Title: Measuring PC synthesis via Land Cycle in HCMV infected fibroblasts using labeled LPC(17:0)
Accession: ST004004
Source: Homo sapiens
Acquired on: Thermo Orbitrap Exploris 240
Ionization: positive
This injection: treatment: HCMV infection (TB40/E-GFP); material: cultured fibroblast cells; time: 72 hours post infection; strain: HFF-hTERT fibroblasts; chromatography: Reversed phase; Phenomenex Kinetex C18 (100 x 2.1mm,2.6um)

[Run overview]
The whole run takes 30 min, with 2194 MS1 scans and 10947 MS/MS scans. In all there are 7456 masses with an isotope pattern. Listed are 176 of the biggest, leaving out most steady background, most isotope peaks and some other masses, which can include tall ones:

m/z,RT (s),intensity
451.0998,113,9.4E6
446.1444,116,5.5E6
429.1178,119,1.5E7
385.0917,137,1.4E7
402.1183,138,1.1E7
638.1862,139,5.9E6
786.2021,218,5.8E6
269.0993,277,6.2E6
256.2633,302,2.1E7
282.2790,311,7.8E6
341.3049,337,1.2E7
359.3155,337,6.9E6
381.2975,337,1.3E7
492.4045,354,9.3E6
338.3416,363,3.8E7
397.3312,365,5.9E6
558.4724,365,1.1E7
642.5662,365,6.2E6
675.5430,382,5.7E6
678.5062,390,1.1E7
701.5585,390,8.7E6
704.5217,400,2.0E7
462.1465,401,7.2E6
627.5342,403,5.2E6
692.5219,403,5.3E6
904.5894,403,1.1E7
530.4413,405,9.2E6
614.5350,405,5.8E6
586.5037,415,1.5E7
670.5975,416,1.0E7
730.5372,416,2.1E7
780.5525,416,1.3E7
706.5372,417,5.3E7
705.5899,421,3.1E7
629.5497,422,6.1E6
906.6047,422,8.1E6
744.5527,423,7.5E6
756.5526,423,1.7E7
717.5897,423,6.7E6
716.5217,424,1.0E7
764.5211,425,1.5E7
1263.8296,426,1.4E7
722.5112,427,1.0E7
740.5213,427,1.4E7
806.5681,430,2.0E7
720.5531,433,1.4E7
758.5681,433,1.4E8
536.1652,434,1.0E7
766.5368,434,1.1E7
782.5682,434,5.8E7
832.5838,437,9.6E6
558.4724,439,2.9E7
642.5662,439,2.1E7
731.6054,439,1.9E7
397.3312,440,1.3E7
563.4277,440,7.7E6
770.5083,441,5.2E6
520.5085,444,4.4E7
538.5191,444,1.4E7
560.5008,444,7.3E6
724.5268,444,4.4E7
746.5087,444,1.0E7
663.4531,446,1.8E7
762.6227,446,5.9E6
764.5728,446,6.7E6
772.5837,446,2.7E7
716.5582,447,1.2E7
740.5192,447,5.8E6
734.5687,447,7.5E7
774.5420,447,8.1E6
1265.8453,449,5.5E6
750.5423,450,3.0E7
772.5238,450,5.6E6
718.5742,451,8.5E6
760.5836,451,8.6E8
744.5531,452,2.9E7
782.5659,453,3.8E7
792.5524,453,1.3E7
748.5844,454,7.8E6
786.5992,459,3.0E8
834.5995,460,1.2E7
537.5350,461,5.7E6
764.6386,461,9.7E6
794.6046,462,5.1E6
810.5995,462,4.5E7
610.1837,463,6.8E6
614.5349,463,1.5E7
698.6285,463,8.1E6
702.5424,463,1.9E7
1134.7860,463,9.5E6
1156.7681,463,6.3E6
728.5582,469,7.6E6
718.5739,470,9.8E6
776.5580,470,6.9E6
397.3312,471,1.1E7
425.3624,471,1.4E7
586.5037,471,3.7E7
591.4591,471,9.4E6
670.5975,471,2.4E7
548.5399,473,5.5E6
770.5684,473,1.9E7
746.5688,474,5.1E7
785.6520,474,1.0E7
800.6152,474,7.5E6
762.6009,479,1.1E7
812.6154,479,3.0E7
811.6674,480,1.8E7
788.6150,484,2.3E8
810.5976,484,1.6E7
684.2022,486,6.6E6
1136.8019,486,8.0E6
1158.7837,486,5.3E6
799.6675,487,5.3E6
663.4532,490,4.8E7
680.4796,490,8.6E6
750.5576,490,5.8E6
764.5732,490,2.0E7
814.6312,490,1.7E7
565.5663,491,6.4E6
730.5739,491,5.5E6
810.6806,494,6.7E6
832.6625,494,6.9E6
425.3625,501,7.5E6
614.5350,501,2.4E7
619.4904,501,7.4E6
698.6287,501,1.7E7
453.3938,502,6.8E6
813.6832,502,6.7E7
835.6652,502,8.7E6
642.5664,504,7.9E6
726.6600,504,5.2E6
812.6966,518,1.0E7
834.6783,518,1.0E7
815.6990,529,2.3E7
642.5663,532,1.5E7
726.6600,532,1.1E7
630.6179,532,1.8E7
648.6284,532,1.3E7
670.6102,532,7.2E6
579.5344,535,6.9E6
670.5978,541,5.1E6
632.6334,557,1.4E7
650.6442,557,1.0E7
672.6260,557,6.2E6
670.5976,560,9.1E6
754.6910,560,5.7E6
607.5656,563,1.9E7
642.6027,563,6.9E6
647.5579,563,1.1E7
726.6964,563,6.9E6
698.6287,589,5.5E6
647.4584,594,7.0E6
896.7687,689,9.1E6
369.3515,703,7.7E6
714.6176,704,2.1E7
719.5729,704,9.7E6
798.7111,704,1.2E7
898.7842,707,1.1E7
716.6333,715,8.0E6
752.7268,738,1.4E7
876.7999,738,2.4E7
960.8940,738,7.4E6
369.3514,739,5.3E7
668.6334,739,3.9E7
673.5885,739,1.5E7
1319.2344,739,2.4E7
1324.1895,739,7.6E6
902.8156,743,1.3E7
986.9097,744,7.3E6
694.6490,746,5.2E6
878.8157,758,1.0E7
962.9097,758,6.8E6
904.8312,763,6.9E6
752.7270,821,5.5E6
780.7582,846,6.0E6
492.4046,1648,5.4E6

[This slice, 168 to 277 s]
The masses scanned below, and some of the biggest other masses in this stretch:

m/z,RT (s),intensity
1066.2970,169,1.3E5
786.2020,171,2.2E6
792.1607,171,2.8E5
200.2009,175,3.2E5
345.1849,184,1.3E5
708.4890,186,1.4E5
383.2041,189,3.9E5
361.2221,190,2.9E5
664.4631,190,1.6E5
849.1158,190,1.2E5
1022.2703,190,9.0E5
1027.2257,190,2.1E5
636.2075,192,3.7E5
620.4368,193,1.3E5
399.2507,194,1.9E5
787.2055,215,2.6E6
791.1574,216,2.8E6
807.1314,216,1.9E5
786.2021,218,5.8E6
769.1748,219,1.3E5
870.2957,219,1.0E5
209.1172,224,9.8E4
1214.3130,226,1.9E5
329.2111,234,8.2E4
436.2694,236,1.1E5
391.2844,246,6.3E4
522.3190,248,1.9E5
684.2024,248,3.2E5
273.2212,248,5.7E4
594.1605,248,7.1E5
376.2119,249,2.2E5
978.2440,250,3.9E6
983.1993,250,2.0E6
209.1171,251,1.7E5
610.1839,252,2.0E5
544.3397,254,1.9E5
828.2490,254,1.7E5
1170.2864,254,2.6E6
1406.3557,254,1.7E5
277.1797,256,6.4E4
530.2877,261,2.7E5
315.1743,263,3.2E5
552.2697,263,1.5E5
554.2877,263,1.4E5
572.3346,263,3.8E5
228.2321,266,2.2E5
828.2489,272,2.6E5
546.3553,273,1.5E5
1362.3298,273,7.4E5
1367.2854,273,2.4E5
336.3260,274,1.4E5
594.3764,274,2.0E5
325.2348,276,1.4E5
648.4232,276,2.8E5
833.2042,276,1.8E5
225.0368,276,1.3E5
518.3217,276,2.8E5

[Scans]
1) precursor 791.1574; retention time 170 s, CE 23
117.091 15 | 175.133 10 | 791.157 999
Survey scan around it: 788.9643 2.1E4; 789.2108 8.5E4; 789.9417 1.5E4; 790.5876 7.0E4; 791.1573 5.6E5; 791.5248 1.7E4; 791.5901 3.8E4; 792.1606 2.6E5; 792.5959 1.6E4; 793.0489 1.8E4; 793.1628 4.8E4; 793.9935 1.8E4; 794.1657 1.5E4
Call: [2M+Na]+ of C20H16O8; best candidate, uncertain: O=C1OCCOC(=O)c2ccc(cc2)C(=O)OCCOC(=O)c2ccc1cc2. This ion alone may not settle the call.
Assigned peaks:
  117.091 C6H13O2+
  791.157 precursor

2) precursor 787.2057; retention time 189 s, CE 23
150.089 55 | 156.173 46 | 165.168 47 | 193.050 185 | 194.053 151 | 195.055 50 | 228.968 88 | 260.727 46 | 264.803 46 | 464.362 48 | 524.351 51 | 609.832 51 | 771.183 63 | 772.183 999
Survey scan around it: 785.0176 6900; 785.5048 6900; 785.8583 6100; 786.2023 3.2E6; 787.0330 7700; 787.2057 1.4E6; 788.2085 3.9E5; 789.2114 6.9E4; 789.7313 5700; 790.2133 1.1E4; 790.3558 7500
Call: Best ion formula, uncertain: C40H36NO16+. What was isolated is the M+1 isotope of that ion.

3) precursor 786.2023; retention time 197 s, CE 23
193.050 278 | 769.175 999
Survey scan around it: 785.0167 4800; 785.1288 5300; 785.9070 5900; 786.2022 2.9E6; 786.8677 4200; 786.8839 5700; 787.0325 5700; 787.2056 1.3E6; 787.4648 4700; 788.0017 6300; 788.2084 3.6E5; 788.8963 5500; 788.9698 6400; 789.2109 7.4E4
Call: This mass peaks at the same time as that of scan 1, and together they fit one molecule, C20H16O8, as [2M+Na]+ there and [2M+NH4]+ here. From this scan alone: Likely O=C1OCCOC(=O)c2ccc(cc2)C(=O)OCCOC(=O)c2ccc(cc2)C(=O)OCCOC(=O)c2ccc(cc2)C(=O)OCCOC(=O)c2ccc1cc2 (C40H32O16, [M+NH4]+).
Assigned peaks:
  193.050 C10H9O4+
  769.175 C40H33O16+ (NH3 lost)
Chance of each structure for C40H32O16 [M+NH4]+:
  O=C1OCCOC(=O)c2ccc(cc2)C(=O)OCCOC(=O)c2ccc(cc2)C(=O)OCCOC(=O)c2ccc(cc2)C(=O)OCCOC(=O)c2ccc1cc2 (72%)
  something else (28%)

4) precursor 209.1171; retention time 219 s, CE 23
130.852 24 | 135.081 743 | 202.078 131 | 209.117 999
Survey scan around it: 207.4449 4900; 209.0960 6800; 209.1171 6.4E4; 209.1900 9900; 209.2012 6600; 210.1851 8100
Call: Composition C12H17O3+; not identified further.
Assigned peaks:
  135.081 C9H11O+ (C3H6O2 lost)
  209.117 precursor
Chance of each structure for C12H16O3 [M+H]+:
  ethyl 2-(4-methoxyphenyl)propanoate, CCOC(=O)C(C)c1ccc(OC)cc1 (14%)
  something else (86%)

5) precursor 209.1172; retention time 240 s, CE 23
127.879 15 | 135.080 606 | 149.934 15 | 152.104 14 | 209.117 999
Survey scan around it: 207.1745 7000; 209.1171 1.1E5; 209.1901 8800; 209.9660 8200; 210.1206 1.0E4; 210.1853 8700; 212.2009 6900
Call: Composition C12H17O3+; not identified further.
Assigned peaks:
  135.080 C9H11O+ (C3H6O2 lost)
  209.117 precursor

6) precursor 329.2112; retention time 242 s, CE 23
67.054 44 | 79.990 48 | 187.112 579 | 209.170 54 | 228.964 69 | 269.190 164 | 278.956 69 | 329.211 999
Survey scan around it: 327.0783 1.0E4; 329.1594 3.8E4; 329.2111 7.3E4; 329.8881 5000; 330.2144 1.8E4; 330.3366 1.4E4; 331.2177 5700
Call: Likely formula C21H28O3 ([M+H]+, ion C21H29O3+).
Assigned peaks:
  67.054 C5H7+
  187.112 C13H15O+
  269.190 C19H25O+ (C2H4O2 lost)
  329.211 precursor
Chance of each structure for C21H28O3 [M+H]+:
  methyl 7-oxodehydroabietate, COC(=O)C1(C)CCCC2(C)c3ccc(C(C)C)cc3C(=O)CC12 (36%)
  COC(=O)C1(C)CCCC2(C)c3cc(O)c(C(C)C)cc3C=CC12 (13%)
  C=C(C)c1cc(O)cc2c1CCC1C(C)(C(=O)OC)CCCC21C (6%)
  something else (45%)

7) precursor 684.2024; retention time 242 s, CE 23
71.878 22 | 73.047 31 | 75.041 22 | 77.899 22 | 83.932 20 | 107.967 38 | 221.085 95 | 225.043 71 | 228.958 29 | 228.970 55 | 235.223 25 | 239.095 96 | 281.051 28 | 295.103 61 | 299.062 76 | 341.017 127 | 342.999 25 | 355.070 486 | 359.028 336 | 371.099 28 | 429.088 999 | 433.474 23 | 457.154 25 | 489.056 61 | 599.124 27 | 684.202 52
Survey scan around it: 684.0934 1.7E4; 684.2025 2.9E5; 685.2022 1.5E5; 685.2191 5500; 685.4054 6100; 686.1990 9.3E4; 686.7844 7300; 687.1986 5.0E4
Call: Reads as siloxane background ion.

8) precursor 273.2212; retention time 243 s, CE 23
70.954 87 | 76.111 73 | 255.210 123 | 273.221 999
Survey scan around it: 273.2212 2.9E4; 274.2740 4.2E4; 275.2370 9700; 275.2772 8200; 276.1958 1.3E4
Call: Likely formula C19H28O ([M+H]+, ion C19H29O+).

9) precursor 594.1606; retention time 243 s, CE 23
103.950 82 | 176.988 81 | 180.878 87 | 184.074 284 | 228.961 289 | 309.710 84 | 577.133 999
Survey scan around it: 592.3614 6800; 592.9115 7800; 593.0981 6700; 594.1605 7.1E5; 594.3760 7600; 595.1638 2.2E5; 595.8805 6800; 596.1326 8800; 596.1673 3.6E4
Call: Best ion formula, uncertain: C30H28NO12+. This scan alone may not settle the call.
Assigned peaks:
  577.133 C30H25O12+ (NH3 lost)

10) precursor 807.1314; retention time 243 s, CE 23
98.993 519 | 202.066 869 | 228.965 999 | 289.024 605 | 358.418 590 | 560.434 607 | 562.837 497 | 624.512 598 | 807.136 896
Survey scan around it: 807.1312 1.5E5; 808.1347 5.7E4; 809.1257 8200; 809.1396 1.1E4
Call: This mass peaks at the same time as that of scan 3, and the two masses fit one molecule, C40H32O16, as [M+NH4]+ there and [M+K]+ here. So this ion is probably C40H32KO16+.

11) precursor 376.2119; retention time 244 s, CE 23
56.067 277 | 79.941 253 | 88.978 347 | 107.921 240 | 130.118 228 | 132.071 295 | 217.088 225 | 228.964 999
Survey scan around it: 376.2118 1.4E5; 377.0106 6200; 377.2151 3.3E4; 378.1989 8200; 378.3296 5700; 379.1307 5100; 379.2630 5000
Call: Best ion formula, uncertain: C21H30NO5+. This ion alone may not settle the call. Much of the strong signal is not assigned to this ion.

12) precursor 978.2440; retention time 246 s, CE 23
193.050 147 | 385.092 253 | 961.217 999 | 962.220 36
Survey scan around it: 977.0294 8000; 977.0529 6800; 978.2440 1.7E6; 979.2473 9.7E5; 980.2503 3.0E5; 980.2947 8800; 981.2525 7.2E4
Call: Likely O=C1OCCOC(=O)c2ccc(cc2)C(=O)OCCOC(=O)c2ccc(cc2)C(=O)OCCOC(=O)c2ccc(cc2)C(=O)OCCOC(=O)c2ccc(cc2)C(=O)OCCOC(=O)c2ccc1cc2 (C50H40O20, [M+NH4]+).
Assigned peaks:
  193.050 C10H9O4+
  385.092 C20H17O8+
  961.217 C50H41O20+ (NH3 lost)
Chance of each structure for C50H40O20 [M+NH4]+:
  O=C1OCCOC(=O)c2ccc(cc2)C(=O)OCCOC(=O)c2ccc(cc2)C(=O)OCCOC(=O)c2ccc(cc2)C(=O)OCCOC(=O)c2ccc(cc2)C(=O)OCCOC(=O)c2ccc1cc2 (80%)
  something else (20%)

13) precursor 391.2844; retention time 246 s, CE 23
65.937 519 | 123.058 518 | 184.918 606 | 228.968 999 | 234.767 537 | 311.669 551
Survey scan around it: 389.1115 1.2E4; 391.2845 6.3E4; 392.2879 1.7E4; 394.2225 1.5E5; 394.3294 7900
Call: Best ion formula, uncertain: C24H39O4+. This scan alone may not settle the call. Much of the strong signal is not assigned to this ion.

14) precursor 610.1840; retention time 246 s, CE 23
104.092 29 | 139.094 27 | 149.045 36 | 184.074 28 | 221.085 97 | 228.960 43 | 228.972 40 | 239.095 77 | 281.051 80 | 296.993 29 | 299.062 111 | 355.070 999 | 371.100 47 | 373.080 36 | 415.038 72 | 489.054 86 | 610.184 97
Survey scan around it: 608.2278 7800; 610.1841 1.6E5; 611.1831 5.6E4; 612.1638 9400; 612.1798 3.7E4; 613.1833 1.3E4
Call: Reads as siloxane background ion.

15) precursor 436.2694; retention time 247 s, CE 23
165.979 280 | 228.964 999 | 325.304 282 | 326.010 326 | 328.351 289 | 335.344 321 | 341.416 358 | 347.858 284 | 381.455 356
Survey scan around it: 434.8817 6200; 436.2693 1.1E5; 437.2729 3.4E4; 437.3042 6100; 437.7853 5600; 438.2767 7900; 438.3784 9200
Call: Best ion formula, uncertain: C24H38NO6+. This scan alone may not settle the call. Much of the strong signal is not assigned to this ion.

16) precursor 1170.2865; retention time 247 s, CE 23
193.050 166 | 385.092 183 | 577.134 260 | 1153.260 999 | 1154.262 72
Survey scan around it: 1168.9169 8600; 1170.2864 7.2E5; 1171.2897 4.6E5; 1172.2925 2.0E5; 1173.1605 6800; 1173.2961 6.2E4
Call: [M+NH4]+ of C60H48O24; best candidate, uncertain: O=C1OCCOC(=O)c2ccc(cc2)C(=O)OCCOC(=O)c2ccc(cc2)C(=O)OCCOC(=O)c2ccc(cc2)C(=O)OCCOC(=O)c2ccc(cc2)C(=O)OCCOC(=O)c2ccc(cc2)C(=O)OCCOC(=O)c2ccc1cc2.
Assigned peaks:
  193.050 C10H9O4+
  385.092 C20H17O8+
  1153.260 C60H49O24+ (NH3 lost)
Chance of each structure for C60H48O24 [M+NH4]+:
  O=C1OCCOC(=O)c2ccc(cc2)C(=O)OCCOC(=O)c2ccc(cc2)C(=O)OCCOC(=O)c2ccc(cc2)C(=O)OCCOC(=O)c2ccc(cc2)C(=O)OCCOC(=O)c2ccc(cc2)C(=O)OCCOC(=O)c2ccc1cc2 (67%)
  something else (33%)

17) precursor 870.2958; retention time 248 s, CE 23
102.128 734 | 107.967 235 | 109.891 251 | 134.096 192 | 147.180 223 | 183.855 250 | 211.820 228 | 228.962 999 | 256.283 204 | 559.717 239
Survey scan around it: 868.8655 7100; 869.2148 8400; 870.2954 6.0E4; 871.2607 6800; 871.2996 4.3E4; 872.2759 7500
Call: Unknown.

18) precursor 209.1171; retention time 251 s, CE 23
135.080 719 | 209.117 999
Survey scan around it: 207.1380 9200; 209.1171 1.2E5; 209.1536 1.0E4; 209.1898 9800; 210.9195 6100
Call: Likely formula C12H16O3 ([M+H]+, ion C12H17O3+). This scan alone may not settle the call.
Assigned peaks:
  135.080 C9H11O+ (C3H6O2 lost)
  209.117 precursor

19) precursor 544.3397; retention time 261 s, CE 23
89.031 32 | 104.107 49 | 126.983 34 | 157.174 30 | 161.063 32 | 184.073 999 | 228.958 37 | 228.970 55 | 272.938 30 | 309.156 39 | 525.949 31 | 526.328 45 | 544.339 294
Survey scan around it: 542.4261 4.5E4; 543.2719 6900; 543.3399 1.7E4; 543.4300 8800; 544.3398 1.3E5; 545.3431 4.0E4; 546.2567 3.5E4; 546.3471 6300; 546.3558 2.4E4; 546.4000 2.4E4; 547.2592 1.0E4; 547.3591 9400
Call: lysophosphatidylcholine; LPC 20:4; C28H50NO7P; [M+H]+. Double-bond position and branching are not determined.
Assigned peaks:
  104.107 C5H14NO+
  184.073 C5H15NO4P+
  526.328 C28H49NO6P+ (H2O lost)
  544.339 precursor

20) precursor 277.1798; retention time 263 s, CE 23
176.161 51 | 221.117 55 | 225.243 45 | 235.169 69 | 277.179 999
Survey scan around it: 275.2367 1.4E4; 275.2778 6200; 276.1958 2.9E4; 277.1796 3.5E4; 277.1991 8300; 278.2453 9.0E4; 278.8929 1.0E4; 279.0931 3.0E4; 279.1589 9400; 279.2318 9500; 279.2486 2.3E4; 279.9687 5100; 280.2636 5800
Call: Composition C17H25O3+; not identified further.
Assigned peaks:
  221.117 C13H17O3+ (C4H8 lost)
  235.169 C15H23O2+ (C2H2O lost)
  277.179 precursor

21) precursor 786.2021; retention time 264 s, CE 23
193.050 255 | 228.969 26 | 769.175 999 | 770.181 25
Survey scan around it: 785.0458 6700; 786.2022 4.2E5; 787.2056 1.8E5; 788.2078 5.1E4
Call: This mass peaks at the same time as that of scan 1, and together they fit one molecule, C20H16O8, as [2M+Na]+ there and [2M+NH4]+ here. Going by this scan only: Likely O=C1OCCOC(=O)c2ccc(cc2)C(=O)OCCOC(=O)c2ccc(cc2)C(=O)OCCOC(=O)c2ccc(cc2)C(=O)OCCOC(=O)c2ccc1cc2 (C40H32O16, [M+NH4]+).
Assigned peaks:
  193.050 C10H9O4+
  769.175 C40H33O16+ (NH3 lost)
Chance of each structure for C40H32O16 [M+NH4]+:
  O=C1OCCOC(=O)c2ccc(cc2)C(=O)OCCOC(=O)c2ccc(cc2)C(=O)OCCOC(=O)c2ccc(cc2)C(=O)OCCOC(=O)c2ccc1cc2 (72%)
  something else (28%)

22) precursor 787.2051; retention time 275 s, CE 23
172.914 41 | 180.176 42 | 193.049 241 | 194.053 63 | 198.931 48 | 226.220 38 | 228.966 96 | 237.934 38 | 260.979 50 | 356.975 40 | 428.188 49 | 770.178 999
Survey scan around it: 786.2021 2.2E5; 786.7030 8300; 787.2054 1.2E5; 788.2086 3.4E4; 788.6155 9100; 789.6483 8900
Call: Best ion formula, uncertain: C40H36NO16+. What was isolated is the M+1 isotope of that ion.

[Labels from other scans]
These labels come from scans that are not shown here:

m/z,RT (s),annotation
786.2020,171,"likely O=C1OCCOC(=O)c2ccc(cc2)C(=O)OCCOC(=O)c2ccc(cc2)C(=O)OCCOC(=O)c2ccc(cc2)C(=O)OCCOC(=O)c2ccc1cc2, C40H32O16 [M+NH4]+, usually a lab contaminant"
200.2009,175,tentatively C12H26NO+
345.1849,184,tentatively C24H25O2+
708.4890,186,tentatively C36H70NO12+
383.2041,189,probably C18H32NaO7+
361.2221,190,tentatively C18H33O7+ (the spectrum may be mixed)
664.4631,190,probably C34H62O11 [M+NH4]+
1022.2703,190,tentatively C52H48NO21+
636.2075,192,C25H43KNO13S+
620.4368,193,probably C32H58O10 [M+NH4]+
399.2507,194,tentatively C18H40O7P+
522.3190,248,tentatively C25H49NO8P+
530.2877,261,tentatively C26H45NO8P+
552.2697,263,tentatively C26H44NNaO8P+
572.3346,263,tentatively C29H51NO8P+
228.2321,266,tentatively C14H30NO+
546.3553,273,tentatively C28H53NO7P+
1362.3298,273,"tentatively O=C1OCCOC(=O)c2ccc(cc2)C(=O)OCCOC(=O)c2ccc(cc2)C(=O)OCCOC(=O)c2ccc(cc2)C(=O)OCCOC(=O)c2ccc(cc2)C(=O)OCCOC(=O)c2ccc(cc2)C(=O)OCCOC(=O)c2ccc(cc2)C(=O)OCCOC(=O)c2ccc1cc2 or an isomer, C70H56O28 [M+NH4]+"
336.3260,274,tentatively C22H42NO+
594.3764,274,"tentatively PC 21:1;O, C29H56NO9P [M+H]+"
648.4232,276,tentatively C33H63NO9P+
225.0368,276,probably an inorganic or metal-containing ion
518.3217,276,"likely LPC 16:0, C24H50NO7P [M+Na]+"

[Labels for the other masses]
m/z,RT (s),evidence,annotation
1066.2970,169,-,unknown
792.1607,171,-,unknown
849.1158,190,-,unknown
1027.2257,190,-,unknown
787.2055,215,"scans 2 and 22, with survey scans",probably an isotope peak of 786.2021
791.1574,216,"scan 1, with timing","tentatively O=C1OCCOC(=O)c2ccc(cc2)C(=O)OCCOC(=O)c2ccc1cc2, C20H16O8 [2M+Na]+, usually a lab contaminant, though it may just be [M+Na]+ of the molecule that gives 786.2021 (C40H32O16), usually a lab contaminant"
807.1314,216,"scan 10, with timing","probably [M+K]+ of the molecule that gives 786.2021 (C40H32O16), usually a lab contaminant"
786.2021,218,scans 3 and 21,"likely O=C1OCCOC(=O)c2ccc(cc2)C(=O)OCCOC(=O)c2ccc(cc2)C(=O)OCCOC(=O)c2ccc(cc2)C(=O)OCCOC(=O)c2ccc1cc2, C40H32O16 [M+NH4]+, usually a lab contaminant"
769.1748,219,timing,"probably [M+H]+ of the molecule that gives 786.2021 (C40H32O16), usually a lab contaminant"
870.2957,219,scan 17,unknown
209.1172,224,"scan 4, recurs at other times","C12H17O3+ (perhaps background, or a peak's tail)"
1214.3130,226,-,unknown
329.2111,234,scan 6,probably C21H28O3 [M+H]+
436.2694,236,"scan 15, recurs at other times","tentatively C24H38NO6+ (the spectrum may be mixed) (perhaps background, or a peak's tail)"
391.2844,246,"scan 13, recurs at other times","tentatively C24H39O4+ (the spectrum may be mixed) (perhaps background, or a peak's tail)"
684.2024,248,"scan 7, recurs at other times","probably a siloxane background ion (perhaps background, or a peak's tail)"
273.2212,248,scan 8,probably C19H28O [M+H]+
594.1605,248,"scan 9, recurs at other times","tentatively C30H28NO12+ (perhaps background, or a peak's tail)"
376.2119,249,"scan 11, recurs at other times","tentatively C21H30NO5+ (the spectrum may be mixed) (perhaps background, or a peak's tail)"
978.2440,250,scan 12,"likely O=C1OCCOC(=O)c2ccc(cc2)C(=O)OCCOC(=O)c2ccc(cc2)C(=O)OCCOC(=O)c2ccc(cc2)C(=O)OCCOC(=O)c2ccc(cc2)C(=O)OCCOC(=O)c2ccc1cc2, C50H40O20 [M+NH4]+, usually a lab contaminant"
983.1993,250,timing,"probably [M+Na]+ of the molecule that gives 978.2440 (C50H40O20), usually a lab contaminant"
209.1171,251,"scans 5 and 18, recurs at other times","probably C12H16O3 [M+H]+ (perhaps background, or a peak's tail)"
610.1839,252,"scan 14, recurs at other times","probably a siloxane background ion (perhaps background, or a peak's tail)"
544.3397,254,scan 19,"LPC 20:4, C28H50NO7P [M+H]+"
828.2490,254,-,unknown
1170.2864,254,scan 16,"tentatively O=C1OCCOC(=O)c2ccc(cc2)C(=O)OCCOC(=O)c2ccc(cc2)C(=O)OCCOC(=O)c2ccc(cc2)C(=O)OCCOC(=O)c2ccc(cc2)C(=O)OCCOC(=O)c2ccc(cc2)C(=O)OCCOC(=O)c2ccc1cc2, C60H48O24 [M+NH4]+"
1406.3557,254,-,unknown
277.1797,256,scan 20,C17H25O3+
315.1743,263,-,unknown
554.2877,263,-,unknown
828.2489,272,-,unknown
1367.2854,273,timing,probably [M+Na]+ of the molecule that gives 1362.3298 (C70H56O28)
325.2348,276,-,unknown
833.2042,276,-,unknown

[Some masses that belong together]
- At 218 s, 3 masses probably come from one molecule, likely O=C1OCCOC(=O)c2ccc(cc2)C(=O)OCCOC(=O)c2ccc(cc2)C(=O)OCCOC(=O)c2ccc(cc2)C(=O)OCCOC(=O)c2ccc1cc2 (C40H32O16), usually a lab contaminant: 786.2021 [M+NH4]+, 769.1748 [M+H]+ and 807.1314 [M+K]+.
- At 250 s, 2 masses probably come from one molecule, likely O=C1OCCOC(=O)c2ccc(cc2)C(=O)OCCOC(=O)c2ccc(cc2)C(=O)OCCOC(=O)c2ccc(cc2)C(=O)OCCOC(=O)c2ccc(cc2)C(=O)OCCOC(=O)c2ccc1cc2 (C50H40O20), usually a lab contaminant: 978.2440 [M+NH4]+ and 983.1993 [M+Na]+.
- At 273 s, 2 masses probably come from one molecule, tentatively O=C1OCCOC(=O)c2ccc(cc2)C(=O)OCCOC(=O)c2ccc(cc2)C(=O)OCCOC(=O)c2ccc(cc2)C(=O)OCCOC(=O)c2ccc(cc2)C(=O)OCCOC(=O)c2ccc(cc2)C(=O)OCCOC(=O)c2ccc(cc2)C(=O)OCCOC(=O)c2ccc1cc2 or an isomer (C70H56O28): 1362.3298 [M+NH4]+ and 1367.2854 [M+Na]+.